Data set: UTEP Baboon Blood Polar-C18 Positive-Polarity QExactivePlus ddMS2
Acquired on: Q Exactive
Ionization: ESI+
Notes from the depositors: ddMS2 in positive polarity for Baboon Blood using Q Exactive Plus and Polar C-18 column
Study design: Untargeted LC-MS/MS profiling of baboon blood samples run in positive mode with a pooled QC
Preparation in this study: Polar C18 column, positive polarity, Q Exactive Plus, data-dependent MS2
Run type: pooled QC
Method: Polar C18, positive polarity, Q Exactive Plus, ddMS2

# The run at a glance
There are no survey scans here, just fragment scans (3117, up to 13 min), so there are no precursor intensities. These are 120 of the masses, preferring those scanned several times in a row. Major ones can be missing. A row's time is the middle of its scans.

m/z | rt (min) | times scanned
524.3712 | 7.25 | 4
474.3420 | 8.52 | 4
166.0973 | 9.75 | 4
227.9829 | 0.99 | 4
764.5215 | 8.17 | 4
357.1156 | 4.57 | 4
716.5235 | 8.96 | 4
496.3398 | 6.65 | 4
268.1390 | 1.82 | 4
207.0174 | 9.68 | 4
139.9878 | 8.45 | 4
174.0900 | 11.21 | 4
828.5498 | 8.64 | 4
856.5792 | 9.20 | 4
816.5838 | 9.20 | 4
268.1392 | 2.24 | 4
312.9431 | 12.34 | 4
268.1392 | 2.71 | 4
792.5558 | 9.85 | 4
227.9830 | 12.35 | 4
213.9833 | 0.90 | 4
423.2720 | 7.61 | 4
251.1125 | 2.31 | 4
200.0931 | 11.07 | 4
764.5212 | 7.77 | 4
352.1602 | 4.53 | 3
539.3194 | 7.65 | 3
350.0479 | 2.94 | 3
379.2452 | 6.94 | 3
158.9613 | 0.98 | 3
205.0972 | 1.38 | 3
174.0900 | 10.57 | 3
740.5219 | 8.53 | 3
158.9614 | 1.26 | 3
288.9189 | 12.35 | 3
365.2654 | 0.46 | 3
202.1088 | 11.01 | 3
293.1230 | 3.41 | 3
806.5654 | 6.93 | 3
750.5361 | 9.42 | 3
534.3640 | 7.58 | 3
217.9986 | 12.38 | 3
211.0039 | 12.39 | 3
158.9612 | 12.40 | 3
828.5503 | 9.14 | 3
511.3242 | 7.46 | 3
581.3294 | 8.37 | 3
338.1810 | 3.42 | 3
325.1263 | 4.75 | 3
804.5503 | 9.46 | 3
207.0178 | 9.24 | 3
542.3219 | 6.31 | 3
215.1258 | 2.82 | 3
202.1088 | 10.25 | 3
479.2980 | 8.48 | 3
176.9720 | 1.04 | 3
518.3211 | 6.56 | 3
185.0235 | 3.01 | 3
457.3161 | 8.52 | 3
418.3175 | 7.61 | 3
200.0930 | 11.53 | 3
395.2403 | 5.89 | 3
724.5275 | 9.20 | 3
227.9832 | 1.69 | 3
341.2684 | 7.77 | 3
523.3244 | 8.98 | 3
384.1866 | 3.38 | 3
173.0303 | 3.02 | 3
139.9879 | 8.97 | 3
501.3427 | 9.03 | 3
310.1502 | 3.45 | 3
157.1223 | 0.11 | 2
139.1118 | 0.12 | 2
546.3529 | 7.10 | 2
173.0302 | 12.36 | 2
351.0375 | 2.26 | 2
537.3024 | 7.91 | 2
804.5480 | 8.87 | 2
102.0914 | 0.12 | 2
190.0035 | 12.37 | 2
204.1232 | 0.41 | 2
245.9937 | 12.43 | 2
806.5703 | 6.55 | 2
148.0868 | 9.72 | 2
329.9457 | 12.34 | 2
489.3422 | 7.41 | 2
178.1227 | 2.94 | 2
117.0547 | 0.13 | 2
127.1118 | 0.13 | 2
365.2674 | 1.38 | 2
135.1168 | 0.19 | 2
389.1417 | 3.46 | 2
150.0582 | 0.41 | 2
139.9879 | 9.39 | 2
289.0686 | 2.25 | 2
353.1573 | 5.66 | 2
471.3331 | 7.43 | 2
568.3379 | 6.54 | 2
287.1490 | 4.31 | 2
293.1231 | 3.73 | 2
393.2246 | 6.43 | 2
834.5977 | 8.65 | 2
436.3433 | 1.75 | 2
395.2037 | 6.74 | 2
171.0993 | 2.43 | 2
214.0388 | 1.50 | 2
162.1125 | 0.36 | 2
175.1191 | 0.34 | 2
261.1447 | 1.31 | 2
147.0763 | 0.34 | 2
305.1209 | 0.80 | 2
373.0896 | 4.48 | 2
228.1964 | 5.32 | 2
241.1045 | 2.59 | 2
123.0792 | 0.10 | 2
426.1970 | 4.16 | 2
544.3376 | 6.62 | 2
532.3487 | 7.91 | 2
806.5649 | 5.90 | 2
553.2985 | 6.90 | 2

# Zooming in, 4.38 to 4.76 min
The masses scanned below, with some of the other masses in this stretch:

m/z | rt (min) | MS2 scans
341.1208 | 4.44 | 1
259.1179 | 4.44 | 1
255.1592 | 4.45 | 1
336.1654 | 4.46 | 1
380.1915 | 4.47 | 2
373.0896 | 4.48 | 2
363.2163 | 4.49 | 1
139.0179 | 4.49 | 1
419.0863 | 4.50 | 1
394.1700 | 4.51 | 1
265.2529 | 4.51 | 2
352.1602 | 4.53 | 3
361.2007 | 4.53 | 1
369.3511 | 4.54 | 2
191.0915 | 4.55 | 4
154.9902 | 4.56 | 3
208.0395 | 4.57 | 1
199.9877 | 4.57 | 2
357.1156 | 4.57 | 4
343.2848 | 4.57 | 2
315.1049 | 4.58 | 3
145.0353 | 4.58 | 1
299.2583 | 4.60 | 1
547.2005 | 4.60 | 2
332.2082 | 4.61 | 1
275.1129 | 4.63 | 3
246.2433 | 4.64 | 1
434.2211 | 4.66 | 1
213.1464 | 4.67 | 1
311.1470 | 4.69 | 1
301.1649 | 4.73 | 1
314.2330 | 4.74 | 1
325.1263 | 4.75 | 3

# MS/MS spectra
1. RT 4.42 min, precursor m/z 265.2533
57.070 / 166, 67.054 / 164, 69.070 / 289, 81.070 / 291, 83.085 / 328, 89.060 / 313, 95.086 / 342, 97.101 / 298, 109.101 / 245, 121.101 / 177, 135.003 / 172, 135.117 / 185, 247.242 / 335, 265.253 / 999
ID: Composition C18H33O+; not identified further. (p = 1.00).
Annotated peaks:
- m/z 265.253 precursor
- m/z 247.242 C18H31+ (H2O lost)
- m/z 135.117 C10H15+ (C8H18O lost)
- m/z 121.101 C9H13+ (C9H20O lost)
- m/z 109.101 C8H13+ (C10H20O lost)
- m/z 97.101 C7H13+ (C11H20O lost)
- m/z 95.086 C7H11+ (C11H22O lost)
- m/z 83.085 C6H11+ (C12H22O lost)
- m/z 81.070 C6H9+ (C12H24O lost)
- m/z 69.070 C5H9+ (C13H24O lost)
- m/z 67.054 C5H7+ (C13H26O lost)
- m/z 57.070 C4H9+

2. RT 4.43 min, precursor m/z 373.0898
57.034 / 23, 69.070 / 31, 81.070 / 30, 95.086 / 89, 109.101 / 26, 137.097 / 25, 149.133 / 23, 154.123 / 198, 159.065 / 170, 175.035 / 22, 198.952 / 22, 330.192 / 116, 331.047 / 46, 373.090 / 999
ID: Tentative composition C17H18NaO8+. A better scan would help confirm this.

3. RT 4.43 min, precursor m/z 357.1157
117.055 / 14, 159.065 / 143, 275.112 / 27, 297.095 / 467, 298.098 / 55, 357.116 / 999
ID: Ion C14H22NaO9+, likely [M+Na]+ of C14H22O9; structure open. (p = 0.99).
Annotated peaks:
- m/z 357.116 precursor
- m/z 297.095 C12H18NaO7+ (C2H4O2 lost)
- m/z 275.112 C12H19O7+ (C2H3NaO2 lost)
- m/z 159.065 C7H11O4+ (C7H11NaO5 lost)
Chance of each structure for C14H22O9 [M+Na]+:
- [2-acetyloxy-3-(2,3-diacetyloxypropoxy)propyl] acetate, CC(=O)OCC(COCC(COC(C)=O)OC(C)=O)OC(C)=O (0.43)
- CC(=O)OCC(COC(C)=O)OCC(COC(C)=O)OC(C)=O (0.13)
- CC(=O)OCC(COC(C)=O)OC(COC(C)=O)COC(C)=O (0.09)
- something else (0.35)

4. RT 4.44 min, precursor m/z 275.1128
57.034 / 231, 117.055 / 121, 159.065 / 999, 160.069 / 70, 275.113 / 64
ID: Tentative composition C12H19O7+. May be an in-source fragment. (p = 0.86).
Annotated peaks:
- m/z 275.113 precursor
- m/z 159.065 C7H11O4+ (C5H8O3 lost)
- m/z 117.055 C5H9O3+ (C7H10O4 lost)
- m/z 57.034 C3H5O+

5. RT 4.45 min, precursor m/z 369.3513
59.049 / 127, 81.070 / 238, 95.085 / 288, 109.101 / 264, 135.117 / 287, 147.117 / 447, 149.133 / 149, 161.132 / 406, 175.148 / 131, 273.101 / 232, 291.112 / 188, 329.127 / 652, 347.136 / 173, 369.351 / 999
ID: Composition C27H45+; not identified further. (p = 0.92).
Annotated peaks:
- m/z 369.351 precursor
- m/z 175.148 C13H19+ (C14H26 lost)
- m/z 161.132 C12H17+
- m/z 149.133 C11H17+
- m/z 147.117 C11H15+
- m/z 135.117 C10H15+
- m/z 109.101 C8H13+
- m/z 95.085 C7H11+
- m/z 81.070 C6H9+
Chance of each structure:
- Cholesterol, CC(C)CCCC(C)C1CCC2C3CC=C4CC(O)CCC4(C)C3CCC12C as [M+H-H2O]+ (0.28)
- 5alpha-cholest-7-en-3beta-ol, CC(C)CCCC(C)C1CCC2C3=CCC4CC(O)CCC4(C)C3CCC21C as [M+H-H2O]+ (0.11)
- CC(C)CCCC(C)C1CCC2C3C(CCC12C)C1(C)CCC(O)CC12CC32 as [M+H-H2O]+ (0.03)
- C=C(CCCC(C)C)C1CCC2C3CC=C4CCCCC4(C)C3CCC12C as [M+H]+ (0.03)
- something else (0.55)

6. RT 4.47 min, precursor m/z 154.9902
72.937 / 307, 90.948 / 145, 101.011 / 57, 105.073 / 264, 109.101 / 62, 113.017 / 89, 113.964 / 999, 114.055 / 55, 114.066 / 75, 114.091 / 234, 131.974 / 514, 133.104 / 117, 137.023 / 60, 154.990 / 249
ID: Probably not a sample metabolite as such: iron adduct ion, FeC4H7N2O+. (p = 0.96)

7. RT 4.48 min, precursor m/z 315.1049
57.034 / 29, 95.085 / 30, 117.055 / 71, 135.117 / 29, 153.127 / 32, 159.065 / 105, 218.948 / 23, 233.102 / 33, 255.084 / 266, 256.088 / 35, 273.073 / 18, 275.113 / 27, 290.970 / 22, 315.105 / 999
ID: Ion C12H20NaO8+, likely [M+Na]+ of C12H20O8; structure open. (p = 0.98).
Annotated peaks:
- m/z 315.105 precursor
- m/z 275.113 C12H19O7+ (HNaO lost)
- m/z 255.084 C10H16NaO6+ (C2H4O2 lost)
- m/z 233.102 C10H17O6+ (C2H3NaO2 lost)
- m/z 159.065 C7H11O4+ (C5H9NaO4 lost)
- m/z 153.127 C10H17O+ (C2H3NaO7 lost)
- m/z 135.117 C10H15+ (C2H5NaO8 lost)
- m/z 117.055 C5H9O3+ (C7H11NaO5 lost)
- m/z 95.085 C7H11+
- m/z 57.034 C3H5O+
Chance of each structure for C12H20O8 [M+Na]+:
- CC(=O)OCC(COCC(CO)OC(C)=O)OC(C)=O (0.11)
- [3-(2,3-diacetyloxypropoxy)-2-hydroxypropyl] acetate, CC(=O)OCC(O)COCC(COC(C)=O)OC(C)=O (0.08)
- [2-(2,3-diacetyloxypropoxy)-3-hydroxypropyl] acetate, CC(=O)OCC(CO)OCC(COC(C)=O)OC(C)=O (0.04)
- something else (0.77)

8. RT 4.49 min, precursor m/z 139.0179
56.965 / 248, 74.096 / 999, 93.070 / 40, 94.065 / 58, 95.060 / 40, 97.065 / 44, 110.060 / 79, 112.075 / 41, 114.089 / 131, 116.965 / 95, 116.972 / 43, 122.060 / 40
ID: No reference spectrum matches. Formula: undetermined.

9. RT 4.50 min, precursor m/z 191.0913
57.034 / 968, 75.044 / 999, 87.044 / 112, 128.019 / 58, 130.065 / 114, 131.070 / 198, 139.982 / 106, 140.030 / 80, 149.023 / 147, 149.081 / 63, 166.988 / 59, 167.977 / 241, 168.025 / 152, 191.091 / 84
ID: Ion C8H15O5+, likely [M+H]+ of C8H14O5; structure open. (p = 0.78).
Annotated peaks:
- m/z 191.091 precursor
- m/z 149.081 C6H13O4+ (C2H2O lost)
- m/z 131.070 C6H11O3+ (C2H4O2 lost)
- m/z 87.044 C4H7O2+ (C4H8O3 lost)
- m/z 75.044 C3H7O2+ (C5H8O3 lost)
- m/z 57.034 C3H5O+ (C5H10O4 lost)

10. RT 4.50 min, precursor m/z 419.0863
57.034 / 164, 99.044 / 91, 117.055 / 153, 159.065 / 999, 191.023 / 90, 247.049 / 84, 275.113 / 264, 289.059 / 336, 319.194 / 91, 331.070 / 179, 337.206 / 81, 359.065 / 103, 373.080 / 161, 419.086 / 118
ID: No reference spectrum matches. Candidate ion formulas, none certain: C14H19N4O9S+, score 0.19; C16H20ClN2O9+, score 0.08. Mass differences fit CH2O2 to 373.080, C2H4O2 to 359.065. Low-mass fragments fit 117.055 C5H9O3+, 99.044 C5H7O2+, 57.034 C3H5O+.

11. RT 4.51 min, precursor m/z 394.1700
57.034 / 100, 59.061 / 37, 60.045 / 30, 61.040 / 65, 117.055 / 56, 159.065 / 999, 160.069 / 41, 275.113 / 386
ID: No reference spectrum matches. Formula: undetermined. Low-mass fragments fit 117.055 C5H9O3+, 57.034 C3H5O+.

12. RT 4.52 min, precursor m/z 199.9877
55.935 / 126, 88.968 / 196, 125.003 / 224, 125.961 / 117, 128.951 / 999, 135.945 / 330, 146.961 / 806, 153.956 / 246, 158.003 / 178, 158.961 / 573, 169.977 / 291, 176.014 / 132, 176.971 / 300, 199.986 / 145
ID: Reads as inorganic or metal-containing ion. (p = 0.80)

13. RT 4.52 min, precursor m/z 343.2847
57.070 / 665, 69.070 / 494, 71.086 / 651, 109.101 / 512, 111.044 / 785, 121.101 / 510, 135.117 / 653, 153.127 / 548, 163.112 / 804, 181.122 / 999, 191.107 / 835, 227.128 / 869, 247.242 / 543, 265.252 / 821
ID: Ion C20H39O4+, likely [M+H]+ of C20H38O4; structure open. (p = 0.82).
Annotated peaks:
- m/z 265.252 C18H33O+ (C2H6O3 lost)
- m/z 247.242 C18H31+
- m/z 181.122 C11H17O2+
- m/z 163.112 C11H15O+
- m/z 153.127 C10H17O+ (C10H22O3 lost)
- m/z 135.117 C10H15+
- m/z 121.101 C9H13+
- m/z 111.044 C6H7O2+
- m/z 109.101 C8H13+
- m/z 71.086 C5H11+
- m/z 69.070 C5H9+
- m/z 57.070 C4H9+

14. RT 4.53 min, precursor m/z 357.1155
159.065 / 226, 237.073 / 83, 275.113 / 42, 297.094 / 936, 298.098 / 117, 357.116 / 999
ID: Ion C14H22NaO9+, likely [M+Na]+ of C14H22O9; structure open. (p = 0.99).
Annotated peaks:
- m/z 357.116 precursor
- m/z 297.094 C12H18NaO7+ (C2H4O2 lost)
- m/z 275.113 C12H19O7+ (C2H3NaO2 lost)
- m/z 237.073 C10H14NaO5+ (C4H8O4 lost)
- m/z 159.065 C7H11O4+ (C7H11NaO5 lost)
Chance of each structure for C14H22O9 [M+Na]+:
- [2-acetyloxy-3-(2,3-diacetyloxypropoxy)propyl] acetate, CC(=O)OCC(COCC(COC(C)=O)OC(C)=O)OC(C)=O (0.43)
- CC(=O)OCC(COC(C)=O)OCC(COC(C)=O)OC(C)=O (0.13)
- CC(=O)OCC(COC(C)=O)OC(COC(C)=O)COC(C)=O (0.09)
- something else (0.35)

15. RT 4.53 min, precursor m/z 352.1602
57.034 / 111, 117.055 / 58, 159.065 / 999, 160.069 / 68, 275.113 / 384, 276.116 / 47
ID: Appears at about the same time as scan 3, and the two masses fit one molecule, C14H22O9, as [M+Na]+ there and [M+NH4]+ here. The ion is then C14H26NO9+.
Annotated peaks:
- m/z 275.113 C12H19O7+ (C2H7NO2 lost)
- m/z 159.065 C7H11O4+ (C7H15NO5 lost)
- m/z 117.055 C5H9O3+
- m/z 57.034 C3H5O+
Chance of each structure for C14H22O9 [M+NH4]+:
- [2-acetyloxy-3-(2,3-diacetyloxypropoxy)propyl] acetate, CC(=O)OCC(COCC(COC(C)=O)OC(C)=O)OC(C)=O (0.45)
- CC(=O)OCC(COC(C)=O)OC(COC(C)=O)COC(C)=O (0.13)
- CC(=O)OCC(COC(C)=O)OCC(COC(C)=O)OC(C)=O (0.09)
- something else (0.33)

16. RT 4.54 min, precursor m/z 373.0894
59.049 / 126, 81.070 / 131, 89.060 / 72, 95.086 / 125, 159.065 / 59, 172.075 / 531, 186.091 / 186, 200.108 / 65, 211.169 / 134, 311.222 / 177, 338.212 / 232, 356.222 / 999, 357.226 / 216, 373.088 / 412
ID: Tentative composition C17H18NaO8+. A better scan would help confirm this. Much of the strong signal is not assigned to this ion.

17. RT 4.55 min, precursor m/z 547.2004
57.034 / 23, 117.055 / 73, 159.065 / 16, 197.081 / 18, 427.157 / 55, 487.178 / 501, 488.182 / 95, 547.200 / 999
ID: Ion C22H36NaO14+, likely [M+Na]+ of C22H36O14; structure open. (p = 0.98). Class: Glycerolipids.
Annotated peaks:
- m/z 547.200 precursor
- m/z 487.178 C20H32NaO12+ (C2H4O2 lost)
- m/z 427.157 C18H28NaO10+ (C4H8O4 lost)
- m/z 117.055 C5H9O3+
- m/z 57.034 C3H5O+

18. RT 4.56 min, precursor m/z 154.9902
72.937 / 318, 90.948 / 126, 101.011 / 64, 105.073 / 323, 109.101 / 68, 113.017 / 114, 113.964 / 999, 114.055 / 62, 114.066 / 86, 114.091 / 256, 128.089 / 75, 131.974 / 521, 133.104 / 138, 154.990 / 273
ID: Probably not a sample metabolite as such: iron adduct ion, FeC4H7N2O+. (p = 0.96)

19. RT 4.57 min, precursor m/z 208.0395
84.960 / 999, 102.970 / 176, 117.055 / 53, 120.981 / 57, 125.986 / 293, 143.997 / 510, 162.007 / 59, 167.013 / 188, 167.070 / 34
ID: Probably not a sample metabolite as such: calcium adduct ion, CaC7H10N3O2+. (p = 0.63)

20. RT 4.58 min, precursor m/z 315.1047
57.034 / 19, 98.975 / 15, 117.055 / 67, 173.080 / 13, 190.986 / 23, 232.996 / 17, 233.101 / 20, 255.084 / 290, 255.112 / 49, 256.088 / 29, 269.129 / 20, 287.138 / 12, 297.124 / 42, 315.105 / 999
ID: Ion C12H20NaO8+, likely [M+Na]+ of C12H20O8; structure open. A better scan would help confirm this. (p = 0.92).
Annotated peaks:
- m/z 315.105 precursor
- m/z 255.084 C10H16NaO6+ (C2H4O2 lost)
- m/z 233.101 C10H17O6+ (C2H3NaO2 lost)
- m/z 117.055 C5H9O3+ (C7H11NaO5 lost)
- m/z 57.034 C3H5O+
Chance of each structure for C12H20O8 [M+Na]+:
- CC(=O)OCC(COCC(CO)OC(C)=O)OC(C)=O (0.10)
- [3-(2,3-diacetyloxypropoxy)-2-hydroxypropyl] acetate, CC(=O)OCC(O)COCC(COC(C)=O)OC(C)=O (0.07)
- [2-(2,3-diacetyloxypropoxy)-3-hydroxypropyl] acetate, CC(=O)OCC(CO)OCC(COC(C)=O)OC(C)=O (0.03)
- something else (0.80)

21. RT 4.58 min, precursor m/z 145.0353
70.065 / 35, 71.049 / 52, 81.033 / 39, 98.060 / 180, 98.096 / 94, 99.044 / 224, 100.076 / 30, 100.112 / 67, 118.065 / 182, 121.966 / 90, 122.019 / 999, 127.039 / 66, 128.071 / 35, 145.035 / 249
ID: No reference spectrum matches. Formula: undetermined. Low-mass fragments fit 99.044 C5H7O2+, 71.049 C4H7O+.

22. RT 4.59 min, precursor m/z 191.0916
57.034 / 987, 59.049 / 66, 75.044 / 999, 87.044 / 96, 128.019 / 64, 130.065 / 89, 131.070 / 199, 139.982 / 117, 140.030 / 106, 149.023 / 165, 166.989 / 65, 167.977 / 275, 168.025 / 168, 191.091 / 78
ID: Ion C8H15O5+, likely [M+H]+ of C8H14O5; structure open. (p = 0.78).
Annotated peaks:
- m/z 191.091 precursor
- m/z 131.070 C6H11O3+ (C2H4O2 lost)
- m/z 87.044 C4H7O2+ (C4H8O3 lost)
- m/z 75.044 C3H7O2+ (C5H8O3 lost)
- m/z 59.049 C3H7O+ (C5H8O4 lost)
- m/z 57.034 C3H5O+ (C5H10O4 lost)

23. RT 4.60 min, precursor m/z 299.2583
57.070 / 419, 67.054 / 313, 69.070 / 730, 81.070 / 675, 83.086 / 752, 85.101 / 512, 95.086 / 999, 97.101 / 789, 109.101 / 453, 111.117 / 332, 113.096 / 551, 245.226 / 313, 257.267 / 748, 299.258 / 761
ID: Composition C18H35O3+; not identified further. (p = 1.00).
Annotated peaks:
- m/z 299.258 precursor
- m/z 245.226 C18H29+ (3 H2O lost)
- m/z 113.096 C7H13O+ (C11H22O2 lost)
- m/z 111.117 C8H15+ (C10H20O3 lost)
- m/z 109.101 C8H13+ (C10H22O3 lost)
- m/z 97.101 C7H13+
- m/z 95.086 C7H11+
- m/z 85.101 C6H13+
- m/z 83.086 C6H11+
- m/z 81.070 C6H9+
- m/z 69.070 C5H9+
- m/z 67.054 C5H7+
- m/z 57.070 C4H9+

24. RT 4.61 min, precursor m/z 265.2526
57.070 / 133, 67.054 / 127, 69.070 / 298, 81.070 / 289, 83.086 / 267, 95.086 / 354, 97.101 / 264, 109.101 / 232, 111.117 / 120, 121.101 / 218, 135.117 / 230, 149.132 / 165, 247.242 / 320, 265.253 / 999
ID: Composition C18H33O+; not identified further. (p = 1.00).
Annotated peaks:
- m/z 265.253 precursor
- m/z 247.242 C18H31+ (H2O lost)
- m/z 149.132 C11H17+ (C7H16O lost)
- m/z 135.117 C10H15+ (C8H18O lost)
- m/z 121.101 C9H13+ (C9H20O lost)
- m/z 111.117 C8H15+ (C10H18O lost)
- m/z 109.101 C8H13+ (C10H20O lost)
- m/z 97.101 C7H13+ (C11H20O lost)
- m/z 95.086 C7H11+ (C11H22O lost)
- m/z 83.086 C6H11+ (C12H22O lost)
- m/z 81.070 C6H9+ (C12H24O lost)
- m/z 69.070 C5H9+ (C13H24O lost)
- m/z 67.054 C5H7+ (C13H26O lost)
- m/z 57.070 C4H9+

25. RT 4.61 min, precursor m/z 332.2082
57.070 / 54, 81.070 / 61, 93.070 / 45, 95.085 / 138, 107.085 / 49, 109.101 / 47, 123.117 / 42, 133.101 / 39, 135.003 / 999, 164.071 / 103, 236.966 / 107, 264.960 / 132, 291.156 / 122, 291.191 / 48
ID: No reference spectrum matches. Formula: undetermined. Low-mass fragments fit 95.085 C7H11+, 81.070 C6H9+, 57.070 C4H9+.

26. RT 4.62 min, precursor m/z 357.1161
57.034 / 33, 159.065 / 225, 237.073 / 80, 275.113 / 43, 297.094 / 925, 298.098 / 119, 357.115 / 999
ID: Ion C14H22NaO9+, likely [M+Na]+ of C14H22O9; structure open. (p = 0.99).
Annotated peaks:
- m/z 357.115 precursor
- m/z 297.094 C12H18NaO7+ (C2H4O2 lost)
- m/z 275.113 C12H19O7+ (C2H3NaO2 lost)
- m/z 237.073 C10H14NaO5+ (C4H8O4 lost)
- m/z 159.065 C7H11O4+ (C7H11NaO5 lost)
Chance of each structure for C14H22O9 [M+Na]+:
- [2-acetyloxy-3-(2,3-diacetyloxypropoxy)propyl] acetate, CC(=O)OCC(COCC(COC(C)=O)OC(C)=O)OC(C)=O (0.43)
- CC(=O)OCC(COC(C)=O)OCC(COC(C)=O)OC(C)=O (0.13)
- CC(=O)OCC(COC(C)=O)OC(COC(C)=O)COC(C)=O (0.09)
- something else (0.35)

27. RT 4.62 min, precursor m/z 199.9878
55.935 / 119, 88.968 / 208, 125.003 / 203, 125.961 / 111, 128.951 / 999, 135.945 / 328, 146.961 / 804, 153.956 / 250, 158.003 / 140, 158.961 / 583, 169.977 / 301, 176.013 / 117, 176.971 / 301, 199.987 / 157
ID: Reads as inorganic or metal-containing ion. (p = 0.80)

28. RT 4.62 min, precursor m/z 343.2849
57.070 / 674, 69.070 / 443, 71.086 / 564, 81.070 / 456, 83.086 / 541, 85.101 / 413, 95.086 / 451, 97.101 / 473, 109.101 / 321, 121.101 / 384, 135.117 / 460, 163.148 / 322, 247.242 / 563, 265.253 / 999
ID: [M+H]+ of C20H38O4; a weak lead is 9-acetyloxyoctadecanoic acid, CCCCCCCCCC(CCCCCCCC(=O)O)OC(C)=O or something close to it. (p = 0.52).
Annotated peaks:
- m/z 265.253 C18H33O+ (C2H6O3 lost)
- m/z 247.242 C18H31+
- m/z 163.148 C12H19+
- m/z 135.117 C10H15+
- m/z 121.101 C9H13+
- m/z 109.101 C8H13+
- m/z 97.101 C7H13+
- m/z 95.086 C7H11+
- m/z 85.101 C6H13+
- m/z 83.086 C6H11+
- m/z 81.070 C6H9+
- m/z 71.086 C5H11+
- m/z 69.070 C5H9+
- m/z 57.070 C4H9+
Chance of each structure for C20H38O4 [M+H]+:
- 9-acetyloxyoctadecanoic acid, CCCCCCCCCC(CCCCCCCC(=O)O)OC(C)=O (0.05)
- 12-acetyloxyoctadecanoic acid, CCCCCCC(CCCCCCCCCCC(=O)O)OC(C)=O (0.05)
- 8-acetyloxyoctadecanoic acid, CCCCCCCCCCC(CCCCCCC(=O)O)OC(C)=O (0.05)
- 10-acetyloxyoctadecanoic acid, CCCCCCCCC(CCCCCCCCC(=O)O)OC(C)=O (0.03)
- something else (0.82)

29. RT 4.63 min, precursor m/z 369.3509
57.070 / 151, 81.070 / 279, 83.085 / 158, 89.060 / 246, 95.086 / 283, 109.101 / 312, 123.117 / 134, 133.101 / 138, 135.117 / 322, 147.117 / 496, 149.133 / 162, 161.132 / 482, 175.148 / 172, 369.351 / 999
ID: Composition C27H45+; not identified further. (p = 1.00). Class: Steroids and steroid derivatives.
Annotated peaks:
- m/z 369.351 precursor
- m/z 175.148 C13H19+ (C14H26 lost)
- m/z 161.132 C12H17+
- m/z 149.133 C11H17+
- m/z 147.117 C11H15+
- m/z 135.117 C10H15+
- m/z 133.101 C10H13+
- m/z 123.117 C9H15+
- m/z 109.101 C8H13+
- m/z 95.086 C7H11+
- m/z 83.085 C6H11+
- m/z 81.070 C6H9+
- m/z 57.070 C4H9+

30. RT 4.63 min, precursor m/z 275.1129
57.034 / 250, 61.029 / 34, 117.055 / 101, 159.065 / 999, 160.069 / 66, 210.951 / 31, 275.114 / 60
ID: Composition C12H19O7+; not identified further. May be an in-source fragment. (p = 0.91).
Annotated peaks:
- m/z 275.114 precursor
- m/z 159.065 C7H11O4+ (C5H8O3 lost)
- m/z 117.055 C5H9O3+ (C7H10O4 lost)
- m/z 57.034 C3H5O+

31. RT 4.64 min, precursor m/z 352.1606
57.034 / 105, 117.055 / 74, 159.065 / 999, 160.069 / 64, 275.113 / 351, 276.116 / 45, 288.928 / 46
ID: This mass peaks at the same time as that of scan 3, and together they fit one molecule, C14H22O9, as [M+Na]+ there and [M+NH4]+ here. The ion is then C14H26NO9+.
Annotated peaks:
- m/z 275.113 C12H19O7+ (C2H7NO2 lost)
- m/z 159.065 C7H11O4+ (C7H15NO5 lost)
- m/z 117.055 C5H9O3+
- m/z 57.034 C3H5O+
Chance of each structure for C14H22O9 [M+NH4]+:
- [2-acetyloxy-3-(2,3-diacetyloxypropoxy)propyl] acetate, CC(=O)OCC(COCC(COC(C)=O)OC(C)=O)OC(C)=O (0.45)
- CC(=O)OCC(COC(C)=O)OC(COC(C)=O)COC(C)=O (0.13)
- CC(=O)OCC(COC(C)=O)OCC(COC(C)=O)OC(C)=O (0.09)
- something else (0.33)

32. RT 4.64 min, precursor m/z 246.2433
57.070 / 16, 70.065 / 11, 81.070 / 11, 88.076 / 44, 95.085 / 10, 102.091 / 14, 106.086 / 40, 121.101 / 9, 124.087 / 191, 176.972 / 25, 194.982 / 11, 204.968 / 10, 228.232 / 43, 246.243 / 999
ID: Composition C14H32NO2+; not identified further.

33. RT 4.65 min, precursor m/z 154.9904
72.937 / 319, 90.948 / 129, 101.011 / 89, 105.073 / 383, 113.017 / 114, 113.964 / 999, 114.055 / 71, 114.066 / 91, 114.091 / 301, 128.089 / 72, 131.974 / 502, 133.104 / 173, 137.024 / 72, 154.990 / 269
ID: Probably not a sample metabolite as such: iron adduct ion, FeC4H7N2O+. (p = 0.96)

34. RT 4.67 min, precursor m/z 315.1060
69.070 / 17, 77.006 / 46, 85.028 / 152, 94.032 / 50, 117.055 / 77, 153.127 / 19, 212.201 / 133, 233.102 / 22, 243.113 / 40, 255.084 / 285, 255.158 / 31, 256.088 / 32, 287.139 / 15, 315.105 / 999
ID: Tentative composition C12H20NaO8+. (p = 0.72).
Annotated peaks:
- m/z 315.105 precursor
- m/z 255.084 C10H16NaO6+ (C2H4O2 lost)
- m/z 233.102 C10H17O6+ (C2H3NaO2 lost)
- m/z 153.127 C10H17O+ (C2H3NaO7 lost)
- m/z 117.055 C5H9O3+ (C7H11NaO5 lost)
- m/z 85.028 C4H5O2+
- m/z 69.070 C5H9+

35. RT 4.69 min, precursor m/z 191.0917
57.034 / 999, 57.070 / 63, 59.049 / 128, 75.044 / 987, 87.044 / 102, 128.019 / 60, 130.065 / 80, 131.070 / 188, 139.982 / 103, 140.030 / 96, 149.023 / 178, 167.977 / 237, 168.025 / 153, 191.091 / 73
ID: Ion C8H15O5+, likely [M+H]+ of C8H14O5; structure open. (p = 0.78).
Annotated peaks:
- m/z 191.091 precursor
- m/z 131.070 C6H11O3+ (C2H4O2 lost)
- m/z 87.044 C4H7O2+ (C4H8O3 lost)
- m/z 75.044 C3H7O2+ (C5H8O3 lost)
- m/z 59.049 C3H7O+ (C5H8O4 lost)
- m/z 57.070 C4H9+ (C4H6O5 lost)
- m/z 57.034 C3H5O+ (C5H10O4 lost)

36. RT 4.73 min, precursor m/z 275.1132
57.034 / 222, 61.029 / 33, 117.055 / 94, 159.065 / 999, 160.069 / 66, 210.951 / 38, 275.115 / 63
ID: Tentative composition C12H19O7+. May be an in-source fragment. (p = 0.90).
Annotated peaks:
- m/z 275.115 precursor
- m/z 159.065 C7H11O4+ (C5H8O3 lost)
- m/z 117.055 C5H9O3+ (C7H10O4 lost)
- m/z 57.034 C3H5O+

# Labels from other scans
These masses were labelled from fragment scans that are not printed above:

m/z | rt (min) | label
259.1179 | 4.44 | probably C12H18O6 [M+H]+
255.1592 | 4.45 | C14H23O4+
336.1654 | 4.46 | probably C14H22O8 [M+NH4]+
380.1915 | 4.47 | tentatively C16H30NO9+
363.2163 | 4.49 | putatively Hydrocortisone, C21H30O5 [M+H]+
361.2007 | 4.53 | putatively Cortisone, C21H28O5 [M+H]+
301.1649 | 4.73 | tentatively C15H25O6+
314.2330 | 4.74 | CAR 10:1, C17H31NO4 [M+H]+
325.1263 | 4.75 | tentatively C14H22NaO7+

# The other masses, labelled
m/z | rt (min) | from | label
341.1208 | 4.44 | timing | probably [M+Na]+ of the molecule that gives 336.1654 (C14H22O8)
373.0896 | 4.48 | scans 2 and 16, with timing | tentatively C17H18NaO8+, though it may just be [M+K]+ of the molecule that gives 352.1602 (C14H22O9)
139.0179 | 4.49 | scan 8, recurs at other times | unassigned (perhaps background, or a peak's tail)
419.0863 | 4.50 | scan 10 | unassigned
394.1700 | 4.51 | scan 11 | unassigned
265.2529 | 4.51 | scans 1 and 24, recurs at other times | C18H33O+ (perhaps background, or a peak's tail)
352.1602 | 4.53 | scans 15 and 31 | probably C14H22O9 [M+NH4]+
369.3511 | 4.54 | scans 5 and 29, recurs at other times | C27H45+ (perhaps background, or a peak's tail)
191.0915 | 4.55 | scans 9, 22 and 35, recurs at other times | probably C8H14O5 [M+H]+ (perhaps background, or a peak's tail)
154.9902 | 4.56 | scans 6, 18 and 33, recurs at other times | probably an iron adduct ion (perhaps background, or a peak's tail)
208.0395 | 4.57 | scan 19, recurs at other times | probably a calcium adduct ion (perhaps background, or a peak's tail)
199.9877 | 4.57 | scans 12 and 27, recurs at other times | probably an inorganic or metal-containing ion (perhaps background, or a peak's tail)
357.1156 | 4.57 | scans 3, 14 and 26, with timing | probably [M+Na]+ of the molecule that gives 352.1602 (C14H22O9)
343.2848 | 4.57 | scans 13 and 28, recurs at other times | tentatively 9-acetyloxyoctadecanoic acid or an isomer, C20H38O4 [M+H]+ (perhaps background, or a peak's tail)
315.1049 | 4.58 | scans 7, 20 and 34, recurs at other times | probably C12H20O8 [M+Na]+ (perhaps background, or a peak's tail)
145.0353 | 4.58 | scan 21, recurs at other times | unassigned (perhaps background, or a peak's tail)
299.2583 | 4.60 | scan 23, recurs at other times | C18H35O3+ (perhaps background, or a peak's tail)
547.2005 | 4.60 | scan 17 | probably C22H36O14 [M+Na]+
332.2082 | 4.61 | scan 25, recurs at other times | unassigned (perhaps background, or a peak's tail)
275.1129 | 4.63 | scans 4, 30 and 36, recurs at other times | tentatively C12H19O7+ (perhaps background, or a peak's tail)
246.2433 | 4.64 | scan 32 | probably C14H32NO2+
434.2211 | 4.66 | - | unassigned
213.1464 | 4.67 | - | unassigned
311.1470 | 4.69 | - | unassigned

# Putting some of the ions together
- At 4.46 min, 2 masses probably come from one molecule, C14H22O8: 336.1654 [M+NH4]+ and 341.1208 [M+Na]+.
- At 4.53 min, 2 masses probably come from one molecule, C14H22O9: 352.1602 [M+NH4]+ and 357.1156 [M+Na]+.